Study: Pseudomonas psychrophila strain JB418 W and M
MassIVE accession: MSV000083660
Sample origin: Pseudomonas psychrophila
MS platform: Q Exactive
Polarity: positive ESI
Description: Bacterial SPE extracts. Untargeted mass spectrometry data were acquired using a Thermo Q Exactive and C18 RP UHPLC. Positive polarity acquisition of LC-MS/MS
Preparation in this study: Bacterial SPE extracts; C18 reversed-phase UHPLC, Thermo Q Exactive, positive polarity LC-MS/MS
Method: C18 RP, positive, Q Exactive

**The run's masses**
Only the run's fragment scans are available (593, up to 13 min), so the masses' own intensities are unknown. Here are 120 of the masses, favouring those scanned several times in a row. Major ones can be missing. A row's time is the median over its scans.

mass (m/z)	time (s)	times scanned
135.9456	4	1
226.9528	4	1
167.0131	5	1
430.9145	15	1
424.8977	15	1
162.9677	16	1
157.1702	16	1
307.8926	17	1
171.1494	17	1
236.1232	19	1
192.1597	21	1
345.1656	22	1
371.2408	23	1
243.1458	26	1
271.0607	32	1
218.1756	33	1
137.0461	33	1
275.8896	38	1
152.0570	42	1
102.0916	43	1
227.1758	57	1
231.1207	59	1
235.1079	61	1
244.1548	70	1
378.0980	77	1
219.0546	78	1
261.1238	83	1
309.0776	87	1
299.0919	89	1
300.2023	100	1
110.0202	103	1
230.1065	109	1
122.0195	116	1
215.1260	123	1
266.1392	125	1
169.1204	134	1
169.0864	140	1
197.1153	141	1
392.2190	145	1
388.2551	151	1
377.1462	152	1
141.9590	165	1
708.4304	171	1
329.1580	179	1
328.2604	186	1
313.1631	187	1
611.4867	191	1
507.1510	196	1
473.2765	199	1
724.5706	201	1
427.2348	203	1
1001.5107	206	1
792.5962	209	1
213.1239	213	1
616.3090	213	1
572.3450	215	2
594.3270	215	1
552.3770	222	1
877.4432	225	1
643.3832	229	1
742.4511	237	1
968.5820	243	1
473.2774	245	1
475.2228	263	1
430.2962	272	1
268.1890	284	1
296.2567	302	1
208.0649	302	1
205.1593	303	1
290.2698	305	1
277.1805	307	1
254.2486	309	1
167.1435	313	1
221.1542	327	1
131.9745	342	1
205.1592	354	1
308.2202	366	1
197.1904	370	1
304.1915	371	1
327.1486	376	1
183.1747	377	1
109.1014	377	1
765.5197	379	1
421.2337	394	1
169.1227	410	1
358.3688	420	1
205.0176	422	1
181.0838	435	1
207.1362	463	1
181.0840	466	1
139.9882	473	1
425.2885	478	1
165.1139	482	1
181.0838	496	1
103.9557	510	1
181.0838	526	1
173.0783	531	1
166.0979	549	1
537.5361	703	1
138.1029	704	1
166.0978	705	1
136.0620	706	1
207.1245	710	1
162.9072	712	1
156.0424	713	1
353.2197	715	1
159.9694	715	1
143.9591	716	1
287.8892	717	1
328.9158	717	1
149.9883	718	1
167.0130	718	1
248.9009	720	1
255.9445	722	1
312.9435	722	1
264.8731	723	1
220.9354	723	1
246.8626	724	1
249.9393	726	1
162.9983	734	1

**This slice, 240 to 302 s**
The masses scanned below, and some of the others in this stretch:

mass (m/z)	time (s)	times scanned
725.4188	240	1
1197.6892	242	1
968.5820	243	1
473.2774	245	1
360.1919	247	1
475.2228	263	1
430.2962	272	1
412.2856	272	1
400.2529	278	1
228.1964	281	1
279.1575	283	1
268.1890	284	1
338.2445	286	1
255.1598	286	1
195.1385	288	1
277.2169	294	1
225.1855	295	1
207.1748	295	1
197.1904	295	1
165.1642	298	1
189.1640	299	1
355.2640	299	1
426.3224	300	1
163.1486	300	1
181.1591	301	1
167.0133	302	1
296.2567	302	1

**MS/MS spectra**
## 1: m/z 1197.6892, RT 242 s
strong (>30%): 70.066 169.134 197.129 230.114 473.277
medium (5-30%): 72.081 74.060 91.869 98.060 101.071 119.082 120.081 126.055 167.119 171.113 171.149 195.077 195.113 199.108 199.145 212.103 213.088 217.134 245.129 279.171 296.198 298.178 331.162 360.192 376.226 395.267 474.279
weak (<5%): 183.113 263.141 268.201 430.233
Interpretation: Fragments with one fitting formula: 169.134 C9H17N2O+, 126.055 C6H8NO2+, 120.081 C8H10N+, 72.081 C4H10N+, 70.066 C4H8N+. No confident formula. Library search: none.

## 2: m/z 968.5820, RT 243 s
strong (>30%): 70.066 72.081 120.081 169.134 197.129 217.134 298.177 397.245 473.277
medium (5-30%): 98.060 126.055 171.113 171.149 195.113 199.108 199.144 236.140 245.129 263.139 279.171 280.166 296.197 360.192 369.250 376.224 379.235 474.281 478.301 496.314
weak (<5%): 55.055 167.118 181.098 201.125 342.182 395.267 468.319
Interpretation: Tentatively CC(C)CC(NC(=O)C(Cc1ccccc1)NC(=O)C1CCCN1C(=O)C1CCCN1C(=O)C(NC(=O)C(NC(=O)C(NC(=O)C1CCCN1C(=O)C(N)C(C)O)C(C)C)C(C)C)C(C)C)C(=O)O or a related isomer (C49H77N9O11, [M+H]+). Confidence 0.51. Class: Polypeptides.
Structure candidates for C49H77N9O11 [M+H]+, most likely first: CC(C)CC(NC(=O)C(Cc1ccccc1)NC(=O)C1CCCN1C(=O)C1CCCN1C(=O)C(NC(=O)C(NC(=O)C(NC(=O)C1CCCN1C(=O)C(N)C(C)O)C(C)C)C(C)C)C(C)C)C(=O)O, p=0.29 | other, p=0.71

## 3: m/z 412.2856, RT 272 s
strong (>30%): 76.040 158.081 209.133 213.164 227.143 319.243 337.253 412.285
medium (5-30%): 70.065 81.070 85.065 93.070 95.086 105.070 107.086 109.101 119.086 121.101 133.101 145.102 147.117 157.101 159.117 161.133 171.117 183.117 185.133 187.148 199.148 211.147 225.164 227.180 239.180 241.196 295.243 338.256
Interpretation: Fragments: 337.253 C24H33O+, 319.243 C24H31+, 76.040 C2H6NO2+. Ion formula C26H38NO3+; adduct and structure open. Confidence 0.99. Class: Steroids and steroid derivatives.

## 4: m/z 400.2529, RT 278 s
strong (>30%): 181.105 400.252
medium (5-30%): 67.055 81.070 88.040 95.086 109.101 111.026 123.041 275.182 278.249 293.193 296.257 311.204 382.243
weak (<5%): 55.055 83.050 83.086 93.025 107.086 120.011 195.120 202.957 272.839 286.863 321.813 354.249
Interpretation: Mass differences fit H2O to 382.243. Assigned ions: 181.105 C11H17S+, 95.086 C7H11+, 81.070 C6H9+. Tentative composition C21H38NO4S+. Confidence 0.66.

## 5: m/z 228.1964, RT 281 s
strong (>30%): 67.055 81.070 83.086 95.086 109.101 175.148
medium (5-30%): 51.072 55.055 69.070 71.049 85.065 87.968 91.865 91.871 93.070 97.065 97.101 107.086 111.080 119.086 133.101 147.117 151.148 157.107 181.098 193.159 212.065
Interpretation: Ion formula C13H26NO2+; adduct and structure open. Confidence 1.00.

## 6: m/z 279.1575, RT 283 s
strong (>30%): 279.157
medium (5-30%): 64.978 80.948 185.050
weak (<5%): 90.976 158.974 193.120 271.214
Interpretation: Tentative composition C14H24NaO4+. This ion alone may not settle the call.

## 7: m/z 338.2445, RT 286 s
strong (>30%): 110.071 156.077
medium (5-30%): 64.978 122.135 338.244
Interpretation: [M+H]+ of C18H31N3O3; probably 2-(dodecanoylamino)-3-(1H-imidazol-5-yl)propanoic acid, CCCCCCCCCCCC(=O)NC(Cc1cnc[nH]1)C(=O)O or a near isomer. Confidence 0.81.
Structure candidates for C18H31N3O3 [M+H]+, most likely first: 2-(dodecanoylamino)-3-(1H-imidazol-5-yl)propanoic acid, CCCCCCCCCCCC(=O)NC(Cc1cnc[nH]1)C(=O)O, p=0.44 | other, p=0.56

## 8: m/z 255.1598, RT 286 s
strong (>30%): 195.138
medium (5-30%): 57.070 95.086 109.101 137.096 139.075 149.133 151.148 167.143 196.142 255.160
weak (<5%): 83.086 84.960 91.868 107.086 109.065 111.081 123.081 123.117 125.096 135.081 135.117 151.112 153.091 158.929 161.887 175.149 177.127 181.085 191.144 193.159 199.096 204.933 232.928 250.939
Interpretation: Fragments: 195.138 C12H19O2+, 151.148 C11H19+, 149.133 C11H17+, 109.101 C8H13+. Likely formula C14H22O4 ([M+H]+, ion C14H23O4+). Confidence 0.91.

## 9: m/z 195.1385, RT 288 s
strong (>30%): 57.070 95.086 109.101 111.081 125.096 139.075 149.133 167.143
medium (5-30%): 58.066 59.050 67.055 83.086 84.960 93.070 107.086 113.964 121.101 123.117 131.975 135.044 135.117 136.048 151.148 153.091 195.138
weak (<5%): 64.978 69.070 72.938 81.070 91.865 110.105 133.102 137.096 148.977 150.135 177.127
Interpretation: Ion formula C12H19O2+; adduct and structure open. Confidence 1.00.

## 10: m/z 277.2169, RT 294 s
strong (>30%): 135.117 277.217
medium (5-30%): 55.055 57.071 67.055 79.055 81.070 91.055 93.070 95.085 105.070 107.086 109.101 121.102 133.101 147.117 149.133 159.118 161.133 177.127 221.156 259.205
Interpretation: Assigned ions: 135.117 C10H15+, 121.102 C9H13+, 107.086 C8H11+, 93.070 C7H9+. Ion formula C18H29O2+; adduct and structure open. Confidence 1.00.

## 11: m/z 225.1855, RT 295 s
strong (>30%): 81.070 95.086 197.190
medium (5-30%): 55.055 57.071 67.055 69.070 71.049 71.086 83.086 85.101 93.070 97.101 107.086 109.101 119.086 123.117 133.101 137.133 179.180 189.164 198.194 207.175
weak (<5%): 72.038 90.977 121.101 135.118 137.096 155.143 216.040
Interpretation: Fragments: 197.190 C13H25O+, 109.101 C8H13+, 95.086 C7H11+, 81.070 C6H9+, 71.049 C4H7O+, 67.055 C5H7+. Ion formula C14H25O2+; adduct and structure open. Confidence 1.00. Class: Fatty Acyls.

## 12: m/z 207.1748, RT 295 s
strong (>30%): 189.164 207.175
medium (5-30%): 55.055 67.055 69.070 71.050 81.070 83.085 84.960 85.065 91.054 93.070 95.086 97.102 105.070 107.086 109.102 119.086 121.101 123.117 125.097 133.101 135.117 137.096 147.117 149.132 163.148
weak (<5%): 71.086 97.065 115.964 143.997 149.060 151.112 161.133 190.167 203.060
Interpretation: Ion formula C14H23O+; adduct and structure open. Confidence 1.00.

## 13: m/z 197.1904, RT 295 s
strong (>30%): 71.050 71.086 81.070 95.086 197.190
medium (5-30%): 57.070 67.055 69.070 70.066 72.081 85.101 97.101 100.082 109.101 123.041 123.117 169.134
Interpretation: Fragments with one fitting formula: 95.086 C7H11+, 81.070 C6H9+, 71.086 C5H11+, 71.050 C4H7O+, 57.070 C4H9+. No confident formula. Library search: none.

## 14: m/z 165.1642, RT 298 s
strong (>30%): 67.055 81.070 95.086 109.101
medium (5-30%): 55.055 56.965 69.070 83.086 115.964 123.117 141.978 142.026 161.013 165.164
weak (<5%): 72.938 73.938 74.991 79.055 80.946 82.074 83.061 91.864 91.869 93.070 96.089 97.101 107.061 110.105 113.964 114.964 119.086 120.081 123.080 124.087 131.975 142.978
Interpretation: Ion formula C12H21+; adduct and structure open. Confidence 1.00.
Structure candidates for C12H22O [M+H-H2O]+, most likely first: Geosmin, CC1CCCC2(C)CCCCC12O, p=0.06 | dodeca-3,5-dien-2-ol, CCCCCCC=CC=CC(C)O, p=0.06 | CCC=CC=CC(O)CCCCC (in silico), p=0.03 | other, p=0.85

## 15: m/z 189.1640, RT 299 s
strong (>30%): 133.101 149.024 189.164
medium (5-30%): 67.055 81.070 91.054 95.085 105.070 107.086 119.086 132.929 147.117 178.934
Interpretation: Mass differences fit C3H6 to 147.117, C4H8 to 133.101. Ion formula C14H21+; adduct and structure open. Confidence 1.00.
Structure candidates for C14H22O [M+H-H2O]+, most likely first: C=C(C)C1CCC2(C)CCC(O)C=C2C1, p=0.09 | CC1(O)CCC2C=CCC3C(C21)C3(C)C (in silico), p=0.03 | CC1=CC2(C=CC(C)O2)C(C(C)C)CC1, p=0.03 | other, p=0.85

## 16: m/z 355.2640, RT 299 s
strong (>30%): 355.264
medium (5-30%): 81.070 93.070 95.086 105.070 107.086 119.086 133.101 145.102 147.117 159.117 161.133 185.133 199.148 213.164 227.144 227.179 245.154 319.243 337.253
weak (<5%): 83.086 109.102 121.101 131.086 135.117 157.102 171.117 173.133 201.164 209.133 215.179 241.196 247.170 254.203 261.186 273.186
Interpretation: Fragment formulas: 213.164 C16H21+, 159.117 C12H15+. Ion formula C24H35O2+; adduct and structure open. Confidence 1.00.

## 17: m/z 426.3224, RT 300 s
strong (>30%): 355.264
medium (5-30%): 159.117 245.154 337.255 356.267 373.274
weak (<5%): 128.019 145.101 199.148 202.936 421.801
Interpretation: Fragments: 373.274 C24H37O3+, 355.264 C24H35O2+, 159.117 C12H15+. Tentatively cholic acid, CC(CCC(=O)O)C1CCC2C3C(O)CC4CC(O)CCC4(C)C3CC(O)C12C (C24H40O5, [M+NH4]+). Confidence 0.63.
Structure candidates for C24H40O5 [M+NH4]+, most likely first: cholic acid, CC(CCC(=O)O)C1CCC2C3C(O)CC4CC(O)CCC4(C)C3CC(O)C12C, p=0.63 | avicholic acid, CC(CCC(=O)O)C1C(O)CC2C3C(O)CC4CC(O)CCC4(C)C3CCC21C, p=0.04 | other, p=0.33

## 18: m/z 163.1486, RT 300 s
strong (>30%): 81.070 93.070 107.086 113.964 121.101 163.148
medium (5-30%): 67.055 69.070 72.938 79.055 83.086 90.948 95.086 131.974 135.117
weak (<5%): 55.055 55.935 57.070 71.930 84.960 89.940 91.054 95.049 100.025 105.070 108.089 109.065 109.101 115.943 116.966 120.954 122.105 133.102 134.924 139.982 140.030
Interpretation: Ion formula C12H19+; adduct and structure open. Confidence 0.99.

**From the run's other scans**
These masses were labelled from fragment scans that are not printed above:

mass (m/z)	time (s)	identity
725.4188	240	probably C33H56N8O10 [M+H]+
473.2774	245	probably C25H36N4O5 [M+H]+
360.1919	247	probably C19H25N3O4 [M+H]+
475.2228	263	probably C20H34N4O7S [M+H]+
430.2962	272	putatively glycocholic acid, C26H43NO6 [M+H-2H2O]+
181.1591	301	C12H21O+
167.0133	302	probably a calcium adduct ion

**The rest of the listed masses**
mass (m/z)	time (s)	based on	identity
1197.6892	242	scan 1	no label
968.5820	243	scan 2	tentatively CC(C)CC(NC(=O)C(Cc1ccccc1)NC(=O)C1CCCN1C(=O)C1CCCN1C(=O)C(NC(=O)C(NC(=O)C(NC(=O)C1CCCN1C(=O)C(N)C(C)O)C(C)C)C(C)C)C(C)C)C(=O)O or an isomer, C49H77N9O11 [M+H]+
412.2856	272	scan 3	C26H38NO3+
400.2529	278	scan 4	tentatively C21H38NO4S+
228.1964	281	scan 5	C13H26NO2+
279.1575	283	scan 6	tentatively C14H24NaO4+
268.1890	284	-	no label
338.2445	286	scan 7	likely 2-(dodecanoylamino)-3-(1H-imidazol-5-yl)propanoic acid or an isomer, C18H31N3O3 [M+H]+
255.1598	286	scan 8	probably C14H22O4 [M+H]+
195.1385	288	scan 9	C12H19O2+
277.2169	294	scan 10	C18H29O2+
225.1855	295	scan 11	C14H25O2+
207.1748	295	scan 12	C14H23O+
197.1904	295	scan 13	no label
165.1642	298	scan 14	C12H21+
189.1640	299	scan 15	C14H21+
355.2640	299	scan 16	C24H35O2+
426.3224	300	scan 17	tentatively cholic acid, C24H40O5 [M+NH4]+
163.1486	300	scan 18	C12H19+
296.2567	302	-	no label